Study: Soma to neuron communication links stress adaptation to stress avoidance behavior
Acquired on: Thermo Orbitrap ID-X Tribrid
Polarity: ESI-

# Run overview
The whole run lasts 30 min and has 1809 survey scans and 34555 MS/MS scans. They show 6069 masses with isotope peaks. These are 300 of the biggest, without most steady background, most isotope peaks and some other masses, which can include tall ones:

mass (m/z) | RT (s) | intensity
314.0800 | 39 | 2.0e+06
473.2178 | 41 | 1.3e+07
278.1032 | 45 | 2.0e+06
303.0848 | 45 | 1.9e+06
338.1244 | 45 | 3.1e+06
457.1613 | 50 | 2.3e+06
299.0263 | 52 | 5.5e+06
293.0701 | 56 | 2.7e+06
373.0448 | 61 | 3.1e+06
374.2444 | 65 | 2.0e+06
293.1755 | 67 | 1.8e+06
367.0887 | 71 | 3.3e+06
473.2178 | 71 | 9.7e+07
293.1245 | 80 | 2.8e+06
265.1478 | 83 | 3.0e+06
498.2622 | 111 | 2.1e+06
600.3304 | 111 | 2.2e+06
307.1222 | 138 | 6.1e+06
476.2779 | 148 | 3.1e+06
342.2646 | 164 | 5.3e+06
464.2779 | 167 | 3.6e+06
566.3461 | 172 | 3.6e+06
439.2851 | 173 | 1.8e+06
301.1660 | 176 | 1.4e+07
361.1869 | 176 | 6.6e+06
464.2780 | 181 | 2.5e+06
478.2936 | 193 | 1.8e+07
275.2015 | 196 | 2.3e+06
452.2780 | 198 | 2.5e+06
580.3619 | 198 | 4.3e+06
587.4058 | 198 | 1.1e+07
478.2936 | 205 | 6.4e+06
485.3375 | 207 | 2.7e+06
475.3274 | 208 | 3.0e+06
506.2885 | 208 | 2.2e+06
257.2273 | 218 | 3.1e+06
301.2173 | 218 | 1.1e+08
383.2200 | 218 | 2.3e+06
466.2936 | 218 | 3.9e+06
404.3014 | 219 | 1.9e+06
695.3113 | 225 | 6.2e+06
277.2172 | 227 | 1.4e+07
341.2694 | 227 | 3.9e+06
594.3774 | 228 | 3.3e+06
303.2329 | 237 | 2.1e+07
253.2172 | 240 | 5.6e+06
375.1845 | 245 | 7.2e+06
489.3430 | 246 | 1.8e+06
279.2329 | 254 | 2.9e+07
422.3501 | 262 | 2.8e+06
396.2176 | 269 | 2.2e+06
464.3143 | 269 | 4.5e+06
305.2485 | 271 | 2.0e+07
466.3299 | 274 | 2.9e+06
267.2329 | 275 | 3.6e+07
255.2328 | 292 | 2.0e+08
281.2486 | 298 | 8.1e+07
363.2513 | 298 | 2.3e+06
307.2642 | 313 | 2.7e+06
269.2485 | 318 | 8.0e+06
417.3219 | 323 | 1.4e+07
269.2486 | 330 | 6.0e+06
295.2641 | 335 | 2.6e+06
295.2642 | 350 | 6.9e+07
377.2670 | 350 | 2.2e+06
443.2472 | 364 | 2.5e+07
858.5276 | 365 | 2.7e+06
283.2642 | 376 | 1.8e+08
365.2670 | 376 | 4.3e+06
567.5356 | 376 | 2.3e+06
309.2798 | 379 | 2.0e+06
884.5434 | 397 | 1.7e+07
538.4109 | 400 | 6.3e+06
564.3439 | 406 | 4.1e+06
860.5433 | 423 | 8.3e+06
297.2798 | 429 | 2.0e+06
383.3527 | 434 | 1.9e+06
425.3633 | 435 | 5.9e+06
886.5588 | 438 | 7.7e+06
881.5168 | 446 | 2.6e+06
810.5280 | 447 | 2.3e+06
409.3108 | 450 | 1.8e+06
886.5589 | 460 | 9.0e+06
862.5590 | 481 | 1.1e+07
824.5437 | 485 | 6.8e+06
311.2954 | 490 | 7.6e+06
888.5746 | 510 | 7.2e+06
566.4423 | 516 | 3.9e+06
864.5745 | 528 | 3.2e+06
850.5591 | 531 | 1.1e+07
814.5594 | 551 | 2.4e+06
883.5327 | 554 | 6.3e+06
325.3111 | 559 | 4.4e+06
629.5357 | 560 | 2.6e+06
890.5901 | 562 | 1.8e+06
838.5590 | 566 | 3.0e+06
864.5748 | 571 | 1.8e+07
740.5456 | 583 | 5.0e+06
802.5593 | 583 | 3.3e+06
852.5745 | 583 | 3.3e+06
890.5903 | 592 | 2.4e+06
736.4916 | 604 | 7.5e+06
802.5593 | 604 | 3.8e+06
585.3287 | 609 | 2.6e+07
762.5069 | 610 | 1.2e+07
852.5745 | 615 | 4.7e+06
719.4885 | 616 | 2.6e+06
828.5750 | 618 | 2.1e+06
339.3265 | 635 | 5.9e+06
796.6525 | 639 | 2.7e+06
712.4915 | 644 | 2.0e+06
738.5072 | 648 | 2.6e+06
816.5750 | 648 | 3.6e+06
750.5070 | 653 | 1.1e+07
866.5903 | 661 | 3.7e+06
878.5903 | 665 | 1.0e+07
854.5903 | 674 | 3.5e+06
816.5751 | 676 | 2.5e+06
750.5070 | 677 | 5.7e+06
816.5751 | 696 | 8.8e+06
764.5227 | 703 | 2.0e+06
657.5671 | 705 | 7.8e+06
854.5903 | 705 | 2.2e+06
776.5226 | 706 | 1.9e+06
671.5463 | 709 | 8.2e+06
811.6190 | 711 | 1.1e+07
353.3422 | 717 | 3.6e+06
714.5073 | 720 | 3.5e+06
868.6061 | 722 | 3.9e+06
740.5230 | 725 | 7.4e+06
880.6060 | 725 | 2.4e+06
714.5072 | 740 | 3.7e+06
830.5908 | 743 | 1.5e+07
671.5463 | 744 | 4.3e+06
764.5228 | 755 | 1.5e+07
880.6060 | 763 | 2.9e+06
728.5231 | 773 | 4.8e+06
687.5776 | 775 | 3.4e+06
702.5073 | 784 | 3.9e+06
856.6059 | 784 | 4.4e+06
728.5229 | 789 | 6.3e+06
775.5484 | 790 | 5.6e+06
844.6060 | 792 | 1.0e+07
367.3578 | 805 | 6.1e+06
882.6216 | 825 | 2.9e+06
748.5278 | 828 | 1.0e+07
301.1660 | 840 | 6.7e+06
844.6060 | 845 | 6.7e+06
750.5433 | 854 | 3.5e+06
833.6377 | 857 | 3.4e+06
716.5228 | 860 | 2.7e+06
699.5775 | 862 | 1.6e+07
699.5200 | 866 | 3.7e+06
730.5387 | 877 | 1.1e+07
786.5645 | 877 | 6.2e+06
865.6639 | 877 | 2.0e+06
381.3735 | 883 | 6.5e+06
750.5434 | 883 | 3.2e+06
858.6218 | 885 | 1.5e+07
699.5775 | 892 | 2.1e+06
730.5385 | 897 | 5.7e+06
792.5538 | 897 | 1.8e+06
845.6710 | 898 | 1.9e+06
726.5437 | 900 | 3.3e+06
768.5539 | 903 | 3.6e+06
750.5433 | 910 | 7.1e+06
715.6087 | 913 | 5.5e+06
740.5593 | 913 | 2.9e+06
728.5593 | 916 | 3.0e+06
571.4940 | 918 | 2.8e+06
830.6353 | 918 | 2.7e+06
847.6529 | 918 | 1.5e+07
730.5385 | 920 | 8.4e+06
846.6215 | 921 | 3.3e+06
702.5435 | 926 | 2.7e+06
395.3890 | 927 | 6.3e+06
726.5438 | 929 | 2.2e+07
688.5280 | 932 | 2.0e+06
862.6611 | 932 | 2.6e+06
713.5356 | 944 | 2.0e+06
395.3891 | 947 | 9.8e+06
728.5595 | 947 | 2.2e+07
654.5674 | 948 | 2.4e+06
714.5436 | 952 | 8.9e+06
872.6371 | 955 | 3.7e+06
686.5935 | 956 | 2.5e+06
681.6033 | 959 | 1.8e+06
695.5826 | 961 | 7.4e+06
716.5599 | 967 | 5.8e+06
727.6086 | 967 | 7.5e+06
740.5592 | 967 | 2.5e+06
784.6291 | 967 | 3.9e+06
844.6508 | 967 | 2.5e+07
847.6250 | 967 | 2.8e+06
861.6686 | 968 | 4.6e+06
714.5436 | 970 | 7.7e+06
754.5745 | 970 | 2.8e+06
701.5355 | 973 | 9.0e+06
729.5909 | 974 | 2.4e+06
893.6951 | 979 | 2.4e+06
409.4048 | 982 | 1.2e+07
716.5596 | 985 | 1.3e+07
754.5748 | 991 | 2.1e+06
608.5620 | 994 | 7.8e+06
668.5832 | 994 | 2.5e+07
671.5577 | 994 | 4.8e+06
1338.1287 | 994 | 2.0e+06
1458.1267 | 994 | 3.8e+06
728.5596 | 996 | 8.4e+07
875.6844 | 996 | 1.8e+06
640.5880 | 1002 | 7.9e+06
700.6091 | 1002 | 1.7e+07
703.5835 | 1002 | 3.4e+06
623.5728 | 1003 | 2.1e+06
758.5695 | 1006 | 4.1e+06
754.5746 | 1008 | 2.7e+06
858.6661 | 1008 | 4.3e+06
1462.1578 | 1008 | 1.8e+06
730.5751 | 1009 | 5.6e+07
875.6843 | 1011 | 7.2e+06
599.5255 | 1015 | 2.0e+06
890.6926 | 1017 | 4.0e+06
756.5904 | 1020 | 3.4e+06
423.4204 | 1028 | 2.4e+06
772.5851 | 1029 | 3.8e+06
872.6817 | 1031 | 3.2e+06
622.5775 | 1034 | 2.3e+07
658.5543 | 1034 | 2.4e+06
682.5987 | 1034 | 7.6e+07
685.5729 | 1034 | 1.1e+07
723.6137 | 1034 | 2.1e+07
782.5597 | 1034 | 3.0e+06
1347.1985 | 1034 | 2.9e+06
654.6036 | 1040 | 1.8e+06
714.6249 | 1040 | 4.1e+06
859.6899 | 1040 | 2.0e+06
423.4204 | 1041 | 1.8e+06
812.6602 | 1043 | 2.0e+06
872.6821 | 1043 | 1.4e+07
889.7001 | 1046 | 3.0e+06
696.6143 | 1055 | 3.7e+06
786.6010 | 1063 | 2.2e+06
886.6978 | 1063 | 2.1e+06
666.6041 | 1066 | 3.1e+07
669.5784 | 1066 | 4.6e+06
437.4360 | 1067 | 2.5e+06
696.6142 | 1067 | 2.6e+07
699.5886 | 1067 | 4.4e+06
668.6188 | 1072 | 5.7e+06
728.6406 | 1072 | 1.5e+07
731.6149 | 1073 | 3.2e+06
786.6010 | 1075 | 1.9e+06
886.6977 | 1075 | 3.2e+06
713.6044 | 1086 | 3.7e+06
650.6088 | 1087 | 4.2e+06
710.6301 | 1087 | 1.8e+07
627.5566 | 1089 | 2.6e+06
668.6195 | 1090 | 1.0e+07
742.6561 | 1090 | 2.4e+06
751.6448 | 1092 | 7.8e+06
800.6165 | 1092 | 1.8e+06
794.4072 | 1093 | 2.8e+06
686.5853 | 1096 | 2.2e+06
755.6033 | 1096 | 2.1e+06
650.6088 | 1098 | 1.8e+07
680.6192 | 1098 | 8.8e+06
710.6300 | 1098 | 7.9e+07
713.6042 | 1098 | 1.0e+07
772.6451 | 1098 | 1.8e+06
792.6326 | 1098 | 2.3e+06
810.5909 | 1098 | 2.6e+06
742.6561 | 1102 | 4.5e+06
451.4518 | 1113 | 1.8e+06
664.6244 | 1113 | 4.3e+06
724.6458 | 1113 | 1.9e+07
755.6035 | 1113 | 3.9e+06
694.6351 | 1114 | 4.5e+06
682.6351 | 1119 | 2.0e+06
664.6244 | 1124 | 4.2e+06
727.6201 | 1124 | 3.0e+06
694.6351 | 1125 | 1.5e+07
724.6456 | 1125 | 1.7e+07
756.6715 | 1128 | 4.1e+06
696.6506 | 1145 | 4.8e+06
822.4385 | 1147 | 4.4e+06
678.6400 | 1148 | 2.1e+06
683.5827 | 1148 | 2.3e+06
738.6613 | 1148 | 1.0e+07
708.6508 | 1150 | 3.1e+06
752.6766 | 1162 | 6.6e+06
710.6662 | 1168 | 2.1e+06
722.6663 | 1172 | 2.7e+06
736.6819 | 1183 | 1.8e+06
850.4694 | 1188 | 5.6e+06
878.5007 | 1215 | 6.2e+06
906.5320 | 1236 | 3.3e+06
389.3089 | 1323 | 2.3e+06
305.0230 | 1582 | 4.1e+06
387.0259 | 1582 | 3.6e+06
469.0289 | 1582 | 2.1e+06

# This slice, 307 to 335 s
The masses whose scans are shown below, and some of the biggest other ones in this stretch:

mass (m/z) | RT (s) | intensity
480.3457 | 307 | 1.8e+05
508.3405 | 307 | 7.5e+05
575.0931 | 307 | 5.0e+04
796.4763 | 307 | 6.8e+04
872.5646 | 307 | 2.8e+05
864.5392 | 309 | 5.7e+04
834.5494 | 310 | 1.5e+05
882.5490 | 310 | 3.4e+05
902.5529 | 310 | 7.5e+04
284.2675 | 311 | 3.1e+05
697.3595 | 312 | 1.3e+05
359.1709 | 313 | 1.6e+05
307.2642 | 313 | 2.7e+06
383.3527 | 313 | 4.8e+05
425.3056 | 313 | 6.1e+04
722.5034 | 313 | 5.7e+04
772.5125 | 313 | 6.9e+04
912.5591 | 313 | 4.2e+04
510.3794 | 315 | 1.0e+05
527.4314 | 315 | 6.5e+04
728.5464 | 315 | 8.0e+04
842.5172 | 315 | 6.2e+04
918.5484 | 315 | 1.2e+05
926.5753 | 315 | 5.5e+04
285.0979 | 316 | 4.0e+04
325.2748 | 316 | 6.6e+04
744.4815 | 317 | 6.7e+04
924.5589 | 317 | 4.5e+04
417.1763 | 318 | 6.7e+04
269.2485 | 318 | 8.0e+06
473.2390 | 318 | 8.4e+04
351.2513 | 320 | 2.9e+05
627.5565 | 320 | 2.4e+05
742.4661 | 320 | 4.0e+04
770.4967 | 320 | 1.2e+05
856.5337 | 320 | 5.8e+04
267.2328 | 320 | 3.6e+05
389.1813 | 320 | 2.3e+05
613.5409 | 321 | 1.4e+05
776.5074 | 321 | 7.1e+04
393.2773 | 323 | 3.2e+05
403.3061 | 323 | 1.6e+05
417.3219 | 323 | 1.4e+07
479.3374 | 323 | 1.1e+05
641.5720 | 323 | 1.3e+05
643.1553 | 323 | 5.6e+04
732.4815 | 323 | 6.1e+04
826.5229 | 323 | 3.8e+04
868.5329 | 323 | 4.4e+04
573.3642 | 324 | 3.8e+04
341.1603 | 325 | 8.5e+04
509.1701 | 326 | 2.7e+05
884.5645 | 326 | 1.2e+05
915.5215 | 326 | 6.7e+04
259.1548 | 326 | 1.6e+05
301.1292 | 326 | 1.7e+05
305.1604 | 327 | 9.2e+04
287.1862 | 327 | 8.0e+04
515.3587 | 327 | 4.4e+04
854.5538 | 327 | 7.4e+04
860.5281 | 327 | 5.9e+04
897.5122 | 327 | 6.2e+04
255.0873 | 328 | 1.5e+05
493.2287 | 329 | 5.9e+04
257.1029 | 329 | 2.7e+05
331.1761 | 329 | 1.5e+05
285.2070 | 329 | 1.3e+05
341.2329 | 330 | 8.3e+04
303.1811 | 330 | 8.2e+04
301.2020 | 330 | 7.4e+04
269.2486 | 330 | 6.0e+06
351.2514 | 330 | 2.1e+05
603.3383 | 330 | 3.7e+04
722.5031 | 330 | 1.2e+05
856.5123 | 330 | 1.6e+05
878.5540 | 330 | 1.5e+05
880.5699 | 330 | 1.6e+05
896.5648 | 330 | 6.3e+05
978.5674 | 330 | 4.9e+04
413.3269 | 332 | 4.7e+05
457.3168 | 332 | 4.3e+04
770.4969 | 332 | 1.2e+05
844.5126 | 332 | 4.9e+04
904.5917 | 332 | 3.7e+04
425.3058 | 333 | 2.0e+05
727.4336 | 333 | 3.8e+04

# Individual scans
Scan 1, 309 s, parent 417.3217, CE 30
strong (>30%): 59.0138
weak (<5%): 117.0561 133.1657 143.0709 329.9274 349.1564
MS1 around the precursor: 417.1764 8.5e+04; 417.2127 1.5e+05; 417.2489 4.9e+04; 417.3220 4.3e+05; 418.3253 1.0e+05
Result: The ion is C23H45O6-.
Annotated peaks:
m/z 59.0138 C2H3O2-

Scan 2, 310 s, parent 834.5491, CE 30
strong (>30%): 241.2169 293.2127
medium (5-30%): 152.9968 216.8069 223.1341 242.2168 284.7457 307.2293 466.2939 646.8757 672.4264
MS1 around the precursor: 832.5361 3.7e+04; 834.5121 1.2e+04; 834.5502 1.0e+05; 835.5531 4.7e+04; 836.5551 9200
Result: Tentative composition C43H81NO12P-. Likely class: Glycerophospholipids.
Annotated peaks:
m/z 152.9968 C3H6O5P-
m/z 223.1341 C13H19O3-
m/z 241.2169 C15H29O2-
m/z 293.2127 C18H29O3-
m/z 466.2939 C22H45NO7P-
m/z 672.4264 C35H63NO9P-

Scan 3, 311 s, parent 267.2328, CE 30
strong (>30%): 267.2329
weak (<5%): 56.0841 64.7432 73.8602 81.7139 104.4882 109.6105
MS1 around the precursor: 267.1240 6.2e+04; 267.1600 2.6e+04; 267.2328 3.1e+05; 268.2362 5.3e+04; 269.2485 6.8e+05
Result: The ion is C17H31O2-. A better scan would help confirm this.

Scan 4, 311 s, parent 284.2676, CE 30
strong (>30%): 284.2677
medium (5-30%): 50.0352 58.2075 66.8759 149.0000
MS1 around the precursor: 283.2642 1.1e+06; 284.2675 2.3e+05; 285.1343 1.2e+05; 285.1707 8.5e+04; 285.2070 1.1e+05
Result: Tentative composition C18H35O2-. The selected precursor is its M+1 isotope peak.

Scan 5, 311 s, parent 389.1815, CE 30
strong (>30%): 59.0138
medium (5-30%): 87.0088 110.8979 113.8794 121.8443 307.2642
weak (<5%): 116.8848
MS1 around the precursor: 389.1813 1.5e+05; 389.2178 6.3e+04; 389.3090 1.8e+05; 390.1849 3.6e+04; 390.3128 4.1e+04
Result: The ion is C18H29O9-. A better scan would help confirm this. The spectrum may be mixed.
Annotated peaks:
m/z 59.0138 C2H3O2-
m/z 87.0088 C3H3O3-

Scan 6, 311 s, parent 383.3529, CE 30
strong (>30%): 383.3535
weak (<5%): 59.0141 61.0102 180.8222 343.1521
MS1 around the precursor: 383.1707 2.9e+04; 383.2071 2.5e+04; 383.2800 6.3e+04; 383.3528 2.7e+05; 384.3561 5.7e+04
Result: Tentative composition C24H47O3-. A better scan would help confirm this.

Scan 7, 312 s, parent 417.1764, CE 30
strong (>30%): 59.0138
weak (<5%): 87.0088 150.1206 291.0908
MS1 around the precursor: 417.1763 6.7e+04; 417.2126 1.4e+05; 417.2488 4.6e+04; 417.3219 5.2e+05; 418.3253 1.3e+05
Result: The ion is C19H29O10-. A better scan would help confirm this. The spectrum may be mixed.
Annotated peaks:
m/z 59.0138 C2H3O2-

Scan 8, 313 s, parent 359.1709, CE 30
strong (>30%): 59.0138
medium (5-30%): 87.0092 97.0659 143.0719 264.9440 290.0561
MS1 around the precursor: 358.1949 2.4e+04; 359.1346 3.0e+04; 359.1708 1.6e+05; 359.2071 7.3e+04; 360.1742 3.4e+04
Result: The ion is C17H27O8-.
Annotated peaks:
m/z 59.0138 C2H3O2-
m/z 87.0092 C3H3O3-
m/z 97.0659 C6H9O-
m/z 143.0719 C7H11O3-

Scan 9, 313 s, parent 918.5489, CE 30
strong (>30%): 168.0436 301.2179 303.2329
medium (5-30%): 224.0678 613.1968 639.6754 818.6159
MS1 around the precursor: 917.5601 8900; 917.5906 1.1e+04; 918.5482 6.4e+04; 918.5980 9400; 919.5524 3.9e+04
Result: Tentative composition C50H81NO12P-.
Annotated peaks:
m/z 168.0436 C4H11NO4P-
m/z 301.2179 C20H29O2-
m/z 303.2329 C20H31O2-
Candidates for C48H79NO10P [M+CH3COO]-, with the chance of each:
CCCCCC=CCC=CCC=CCC=CCCCC(=O)OC(COC(=O)CCCC=CCC1C=CC(=O)C1C=CC(O)CCCCC)COP(=O)(O)OCC[N+](C)(C)C, p=0.12
CCC=CCC=CCC=CCC=CCCCCCCC(=O)OCC(COP(=O)(O)OCC[N+](C)(C)C)OC(=O)CCCC=CCC1C=CC(=O)C1C=CC(O)CCCCC, p=0.10
not listed, p=0.78

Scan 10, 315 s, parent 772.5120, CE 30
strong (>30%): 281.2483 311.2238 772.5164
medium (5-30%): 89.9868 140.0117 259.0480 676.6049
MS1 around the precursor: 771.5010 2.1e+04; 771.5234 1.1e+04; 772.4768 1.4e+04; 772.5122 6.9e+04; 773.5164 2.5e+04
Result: Lipid PE 36:3;O2 (C41H76NO10P, [M-H]-); chains and positions are not fixed.
Annotated peaks:
m/z 140.0117 C2H7NO4P-
m/z 259.0480 C13H9NO5-•
m/z 281.2483 C18H33O2-
m/z 772.5164 C41H75NO10P- precursor

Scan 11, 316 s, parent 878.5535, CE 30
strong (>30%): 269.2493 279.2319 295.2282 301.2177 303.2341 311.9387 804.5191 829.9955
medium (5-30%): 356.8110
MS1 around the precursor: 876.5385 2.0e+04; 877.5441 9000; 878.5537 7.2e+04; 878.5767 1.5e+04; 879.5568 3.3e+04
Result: Likely formula C46H78NO9P ([M+CH3COO]-, ion C48H81NO11P-).
Annotated peaks:
m/z 269.2493 C17H33O2-
m/z 295.2282 C18H31O3-
m/z 301.2177 C20H29O2-
m/z 804.5191 C45H75NO9P- loss of C3H6O2

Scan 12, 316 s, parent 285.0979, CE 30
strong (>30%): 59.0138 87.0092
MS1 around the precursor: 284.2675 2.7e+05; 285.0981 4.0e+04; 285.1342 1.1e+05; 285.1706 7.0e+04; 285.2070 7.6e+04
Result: The ion is C13H17O7-.
Annotated peaks:
m/z 59.0138 C2H3O2-
m/z 87.0092 C3H3O3-

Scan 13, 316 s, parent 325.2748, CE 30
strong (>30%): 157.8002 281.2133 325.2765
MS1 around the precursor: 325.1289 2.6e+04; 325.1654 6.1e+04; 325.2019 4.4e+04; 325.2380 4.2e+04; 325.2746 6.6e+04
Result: The ion is C20H37O3-. A better scan would help confirm this. The spectrum may be mixed.

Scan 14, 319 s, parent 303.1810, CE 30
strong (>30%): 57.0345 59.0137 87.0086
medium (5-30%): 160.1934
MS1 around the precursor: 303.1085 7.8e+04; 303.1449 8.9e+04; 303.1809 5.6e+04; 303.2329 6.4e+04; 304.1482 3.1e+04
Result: The ion is C15H27O6-.
Annotated peaks:
m/z 57.0345 C3H5O-
m/z 59.0137 C2H3O2-
m/z 87.0086 C3H3O3-

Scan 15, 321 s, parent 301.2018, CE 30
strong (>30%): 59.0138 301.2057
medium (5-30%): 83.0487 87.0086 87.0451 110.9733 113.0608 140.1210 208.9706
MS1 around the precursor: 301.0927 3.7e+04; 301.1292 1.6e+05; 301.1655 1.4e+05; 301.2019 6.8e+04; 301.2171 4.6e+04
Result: The ion is C16H29O5-.
Annotated peaks:
m/z 59.0138 C2H3O2-
m/z 87.0086 C3H3O3-
m/z 87.0451 C4H7O2-
m/z 113.0608 C6H9O2-

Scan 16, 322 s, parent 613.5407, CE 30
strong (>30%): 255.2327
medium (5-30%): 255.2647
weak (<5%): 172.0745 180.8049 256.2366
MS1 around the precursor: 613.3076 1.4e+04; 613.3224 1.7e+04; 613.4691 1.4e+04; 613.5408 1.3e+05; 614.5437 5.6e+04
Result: The ion is C37H73O6-.
Annotated peaks:
m/z 255.2327 C16H31O2-

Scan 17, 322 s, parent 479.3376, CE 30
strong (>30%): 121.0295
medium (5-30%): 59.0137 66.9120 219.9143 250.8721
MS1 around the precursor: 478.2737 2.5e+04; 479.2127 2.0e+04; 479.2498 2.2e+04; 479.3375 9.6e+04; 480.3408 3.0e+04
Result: The ion is C28H47O6-.
Annotated peaks:
m/z 59.0137 C2H3O2-
m/z 121.0295 C7H5O2-

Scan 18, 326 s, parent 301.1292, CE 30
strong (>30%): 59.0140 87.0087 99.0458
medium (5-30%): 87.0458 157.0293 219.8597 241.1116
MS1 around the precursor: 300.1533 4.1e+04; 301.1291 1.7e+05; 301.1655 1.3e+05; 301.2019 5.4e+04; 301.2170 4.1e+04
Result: The ion is C14H21O7-.
Annotated peaks:
m/z 59.0140 C2H3O2-
m/z 87.0087 C3H3O3-
m/z 87.0458 C4H7O2-
m/z 99.0458 C5H7O2-

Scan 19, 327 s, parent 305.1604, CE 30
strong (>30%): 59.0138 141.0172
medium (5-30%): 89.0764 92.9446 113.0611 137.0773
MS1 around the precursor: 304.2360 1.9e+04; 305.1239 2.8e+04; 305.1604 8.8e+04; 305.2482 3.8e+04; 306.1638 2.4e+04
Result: The ion is C14H25O7-. Another ion of the same compound would help confirm this.
Annotated peaks:
m/z 59.0138 C2H3O2-
m/z 113.0611 C6H9O2-

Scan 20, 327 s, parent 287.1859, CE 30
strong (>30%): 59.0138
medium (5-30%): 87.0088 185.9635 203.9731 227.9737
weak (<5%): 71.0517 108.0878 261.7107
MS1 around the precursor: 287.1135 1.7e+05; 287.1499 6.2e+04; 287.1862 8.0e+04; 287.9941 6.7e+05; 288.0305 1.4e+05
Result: The ion is C15H27O5-. Another ion of the same compound would help confirm this.
Annotated peaks:
m/z 59.0138 C2H3O2-
m/z 87.0088 C3H3O3-

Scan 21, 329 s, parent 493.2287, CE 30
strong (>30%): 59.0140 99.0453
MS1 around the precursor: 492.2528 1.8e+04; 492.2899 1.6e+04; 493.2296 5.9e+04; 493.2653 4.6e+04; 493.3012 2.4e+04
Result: The ion is C22H37O12-. Another ion of the same compound would help confirm this. The spectrum may be mixed.
Annotated peaks:
m/z 59.0140 C2H3O2-
m/z 99.0453 C5H7O2-

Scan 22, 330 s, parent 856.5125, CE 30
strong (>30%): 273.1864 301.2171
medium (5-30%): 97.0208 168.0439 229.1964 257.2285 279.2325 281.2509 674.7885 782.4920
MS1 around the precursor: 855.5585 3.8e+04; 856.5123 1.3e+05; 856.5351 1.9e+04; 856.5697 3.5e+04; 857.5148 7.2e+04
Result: Probably PC 38:10, C46H72NO8P, as [M+CH3COO]-.
Annotated peaks:
m/z 168.0439 C4H11NO4P-
m/z 229.1964 C17H25-
m/z 273.1864 C18H25O2-
m/z 279.2325 C18H31O2-
m/z 301.2171 C20H29O2-

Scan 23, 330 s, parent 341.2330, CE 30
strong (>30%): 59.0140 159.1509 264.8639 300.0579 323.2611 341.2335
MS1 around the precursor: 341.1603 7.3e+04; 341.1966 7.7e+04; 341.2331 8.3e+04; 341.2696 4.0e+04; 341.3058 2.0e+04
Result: Tentative composition C19H33O5-. The spectrum may be mixed.

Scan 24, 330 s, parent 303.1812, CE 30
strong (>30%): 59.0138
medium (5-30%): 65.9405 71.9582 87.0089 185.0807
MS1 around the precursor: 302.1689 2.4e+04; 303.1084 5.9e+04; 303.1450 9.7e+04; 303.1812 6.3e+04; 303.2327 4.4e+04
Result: Tentative composition C15H27O6-. The spectrum may be mixed.
Annotated peaks:
m/z 59.0138 C2H3O2-
m/z 87.0089 C3H3O3-

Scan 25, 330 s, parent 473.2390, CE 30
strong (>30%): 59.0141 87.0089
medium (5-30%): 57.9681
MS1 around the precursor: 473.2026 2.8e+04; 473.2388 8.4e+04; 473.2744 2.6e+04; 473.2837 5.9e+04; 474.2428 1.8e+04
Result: Tentative composition C23H37O10-. A better scan would help confirm this. The spectrum may be mixed.
Annotated peaks:
m/z 59.0141 C2H3O2-
m/z 87.0089 C3H3O3-

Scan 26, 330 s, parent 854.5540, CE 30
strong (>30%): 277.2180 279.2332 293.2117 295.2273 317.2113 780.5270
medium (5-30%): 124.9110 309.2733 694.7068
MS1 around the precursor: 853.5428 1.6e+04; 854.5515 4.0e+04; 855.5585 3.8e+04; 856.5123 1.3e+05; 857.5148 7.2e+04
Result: Probably PC 36:5;O, C44H78NO9P, as [M+CH3COO]-.
Annotated peaks:
m/z 277.2180 C18H29O2-
m/z 279.2332 C18H31O2-
m/z 293.2117 C18H29O3-
m/z 295.2273 C18H31O3-
m/z 317.2113 C20H29O3-

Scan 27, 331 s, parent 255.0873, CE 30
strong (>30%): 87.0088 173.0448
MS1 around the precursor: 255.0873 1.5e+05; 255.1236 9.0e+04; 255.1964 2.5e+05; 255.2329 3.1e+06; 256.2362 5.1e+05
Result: The ion is C12H15O6-.
Annotated peaks:
m/z 87.0088 C3H3O3-
m/z 173.0448 C7H9O5- loss of C5H6O

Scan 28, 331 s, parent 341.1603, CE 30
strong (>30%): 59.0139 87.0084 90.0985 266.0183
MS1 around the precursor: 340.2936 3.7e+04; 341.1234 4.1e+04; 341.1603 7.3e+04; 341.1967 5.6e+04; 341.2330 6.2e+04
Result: The ion is C17H25O7-.
Annotated peaks:
m/z 59.0139 C2H3O2-
m/z 87.0084 C3H3O3-

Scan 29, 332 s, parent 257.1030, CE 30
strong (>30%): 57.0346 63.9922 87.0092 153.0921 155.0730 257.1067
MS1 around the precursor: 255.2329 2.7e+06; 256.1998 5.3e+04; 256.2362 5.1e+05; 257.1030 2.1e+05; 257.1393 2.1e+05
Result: Tentative composition C12H17O6-. The spectrum may be mixed.
Annotated peaks:
m/z 57.0346 C3H5O-
m/z 87.0092 C3H3O3-
m/z 153.0921 C9H13O2-

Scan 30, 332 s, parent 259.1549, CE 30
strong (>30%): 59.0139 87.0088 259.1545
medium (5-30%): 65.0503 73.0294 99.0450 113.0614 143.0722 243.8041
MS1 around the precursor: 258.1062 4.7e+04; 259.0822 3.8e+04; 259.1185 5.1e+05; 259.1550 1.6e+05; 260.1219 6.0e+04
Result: The ion is C13H23O5-.
Annotated peaks:
m/z 59.0139 C2H3O2-
m/z 73.0294 C3H5O2-
m/z 87.0088 C3H3O3-
m/z 99.0450 C5H7O2-
m/z 113.0614 C6H9O2-
m/z 143.0722 C7H11O3-
m/z 259.1545 C13H23O5- precursor

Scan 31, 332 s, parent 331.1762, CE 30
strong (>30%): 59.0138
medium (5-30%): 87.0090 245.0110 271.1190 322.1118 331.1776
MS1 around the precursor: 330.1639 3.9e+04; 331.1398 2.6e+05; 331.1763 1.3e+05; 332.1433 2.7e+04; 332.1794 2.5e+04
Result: The ion is C16H27O7-.
Annotated peaks:
m/z 59.0138 C2H3O2-
m/z 87.0090 C3H3O3-
m/z 271.1190 C13H19O6- loss of C3H8O
m/z 331.1776 C16H27O7- precursor

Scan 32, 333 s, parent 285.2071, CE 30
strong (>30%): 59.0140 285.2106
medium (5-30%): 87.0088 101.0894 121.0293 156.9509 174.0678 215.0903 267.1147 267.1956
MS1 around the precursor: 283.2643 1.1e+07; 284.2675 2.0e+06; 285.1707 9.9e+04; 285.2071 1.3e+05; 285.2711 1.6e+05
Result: The ion is C16H29O4-.
Annotated peaks:
m/z 59.0140 C2H3O2-
m/z 87.0088 C3H3O3-
m/z 121.0293 C7H5O2-
m/z 267.1956 C16H27O3- loss of H2O

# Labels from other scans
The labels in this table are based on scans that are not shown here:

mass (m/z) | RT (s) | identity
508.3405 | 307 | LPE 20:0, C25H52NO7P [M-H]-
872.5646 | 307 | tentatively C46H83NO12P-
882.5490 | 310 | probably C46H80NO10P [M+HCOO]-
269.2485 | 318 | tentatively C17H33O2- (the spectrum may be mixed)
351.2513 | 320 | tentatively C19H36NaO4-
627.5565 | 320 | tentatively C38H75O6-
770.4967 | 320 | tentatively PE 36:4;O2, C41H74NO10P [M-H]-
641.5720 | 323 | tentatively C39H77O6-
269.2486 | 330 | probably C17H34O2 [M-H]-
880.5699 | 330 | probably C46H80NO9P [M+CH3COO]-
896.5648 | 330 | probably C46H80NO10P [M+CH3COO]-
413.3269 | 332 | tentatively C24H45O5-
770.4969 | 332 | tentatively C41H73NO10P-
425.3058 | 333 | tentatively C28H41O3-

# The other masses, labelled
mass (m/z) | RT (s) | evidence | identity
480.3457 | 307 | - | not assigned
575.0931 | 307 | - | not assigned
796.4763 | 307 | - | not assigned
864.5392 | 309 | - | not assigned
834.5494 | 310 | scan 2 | tentatively C43H81NO12P-
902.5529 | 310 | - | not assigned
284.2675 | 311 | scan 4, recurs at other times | perhaps an isotope peak of C18H35O2- (perhaps background, or a peak's tail)
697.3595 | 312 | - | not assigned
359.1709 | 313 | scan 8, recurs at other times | C17H27O8- (perhaps background, or a peak's tail)
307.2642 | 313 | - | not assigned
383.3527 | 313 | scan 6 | tentatively C24H47O3-
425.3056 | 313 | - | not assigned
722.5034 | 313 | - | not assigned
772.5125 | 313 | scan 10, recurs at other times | PE 36:3;O2, C41H76NO10P [M-H]- (perhaps background, or a peak's tail)
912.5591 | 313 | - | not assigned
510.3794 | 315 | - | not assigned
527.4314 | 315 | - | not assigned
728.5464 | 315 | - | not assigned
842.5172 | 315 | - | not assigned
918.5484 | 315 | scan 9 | tentatively C50H81NO12P-
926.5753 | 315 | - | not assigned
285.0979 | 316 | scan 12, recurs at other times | C13H17O7- (perhaps background, or a peak's tail)
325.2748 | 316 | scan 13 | probably C20H37O3- (the spectrum may be mixed)
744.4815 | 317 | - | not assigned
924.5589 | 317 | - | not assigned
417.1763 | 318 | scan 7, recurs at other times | probably C19H29O10- (the spectrum may be mixed) (perhaps background, or a peak's tail)
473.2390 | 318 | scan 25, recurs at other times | tentatively C23H37O10- (the spectrum may be mixed) (perhaps background, or a peak's tail)
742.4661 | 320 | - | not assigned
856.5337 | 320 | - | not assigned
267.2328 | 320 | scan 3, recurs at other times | probably C17H31O2- (perhaps background, or a peak's tail)
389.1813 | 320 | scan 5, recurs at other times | probably C18H29O9- (the spectrum may be mixed) (perhaps background, or a peak's tail)
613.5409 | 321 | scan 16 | C37H73O6-
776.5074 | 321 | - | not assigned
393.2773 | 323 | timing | probably [M+Cl]- of the molecule that gives 417.3219 (C21H42O4)
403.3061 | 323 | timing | probably [M+HCOO]- of the molecule that gives 417.3219 (C21H42O4)
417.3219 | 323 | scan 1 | C23H45O6-, which with 403.3061 and 393.2773 fits [M+CH3COO]- of C21H42O4
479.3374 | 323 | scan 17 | C28H47O6-
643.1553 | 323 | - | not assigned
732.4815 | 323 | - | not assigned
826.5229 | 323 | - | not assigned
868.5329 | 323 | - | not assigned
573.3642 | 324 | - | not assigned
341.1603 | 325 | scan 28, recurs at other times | C17H25O7- (perhaps background, or a peak's tail)
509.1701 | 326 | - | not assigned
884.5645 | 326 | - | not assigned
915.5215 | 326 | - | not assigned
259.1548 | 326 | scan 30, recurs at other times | C13H23O5- (perhaps background, or a peak's tail)
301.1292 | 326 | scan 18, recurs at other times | C14H21O7- (perhaps background, or a peak's tail)
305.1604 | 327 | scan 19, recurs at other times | probably C14H25O7- (perhaps background, or a peak's tail)
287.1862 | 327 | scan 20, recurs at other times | probably C15H27O5- (perhaps background, or a peak's tail)
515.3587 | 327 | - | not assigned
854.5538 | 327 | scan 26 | likely PC 36:5;O, C44H78NO9P [M+CH3COO]-
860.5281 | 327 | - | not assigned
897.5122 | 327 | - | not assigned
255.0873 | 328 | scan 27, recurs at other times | C12H15O6- (perhaps background, or a peak's tail)
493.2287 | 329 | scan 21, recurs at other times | probably C22H37O12- (the spectrum may be mixed) (perhaps background, or a peak's tail)
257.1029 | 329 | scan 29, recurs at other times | tentatively C12H17O6- (the spectrum may be mixed) (perhaps background, or a peak's tail)
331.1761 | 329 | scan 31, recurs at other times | C16H27O7- (perhaps background, or a peak's tail)
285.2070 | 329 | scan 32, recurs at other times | C16H29O4- (perhaps background, or a peak's tail)
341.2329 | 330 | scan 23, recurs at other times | tentatively C19H33O5- (the spectrum may be mixed) (perhaps background, or a peak's tail)
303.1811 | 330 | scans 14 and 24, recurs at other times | C15H27O6- (perhaps background, or a peak's tail)
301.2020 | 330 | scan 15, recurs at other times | C16H29O5- (perhaps background, or a peak's tail)
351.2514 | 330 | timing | probably [M-H+CH3COONa]- of the molecule that gives 269.2486 (C17H34O2)
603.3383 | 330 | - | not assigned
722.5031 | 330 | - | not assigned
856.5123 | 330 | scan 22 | likely PC 38:10, C46H72NO8P [M+CH3COO]-
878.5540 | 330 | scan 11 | probably C46H78NO9P [M+CH3COO]-
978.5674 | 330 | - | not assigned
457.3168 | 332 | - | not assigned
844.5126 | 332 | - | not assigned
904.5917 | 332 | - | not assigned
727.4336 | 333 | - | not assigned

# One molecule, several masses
- At 323 s, 3 masses probably come from one molecule, C21H42O4: 417.3219 [M+CH3COO]-, 403.3061 [M+HCOO]- and 393.2773 [M+Cl]-.
- At 330 s, 2 masses probably come from one molecule, C17H34O2: 269.2486 [M-H]- and 351.2514 [M-H+CH3COONa]-.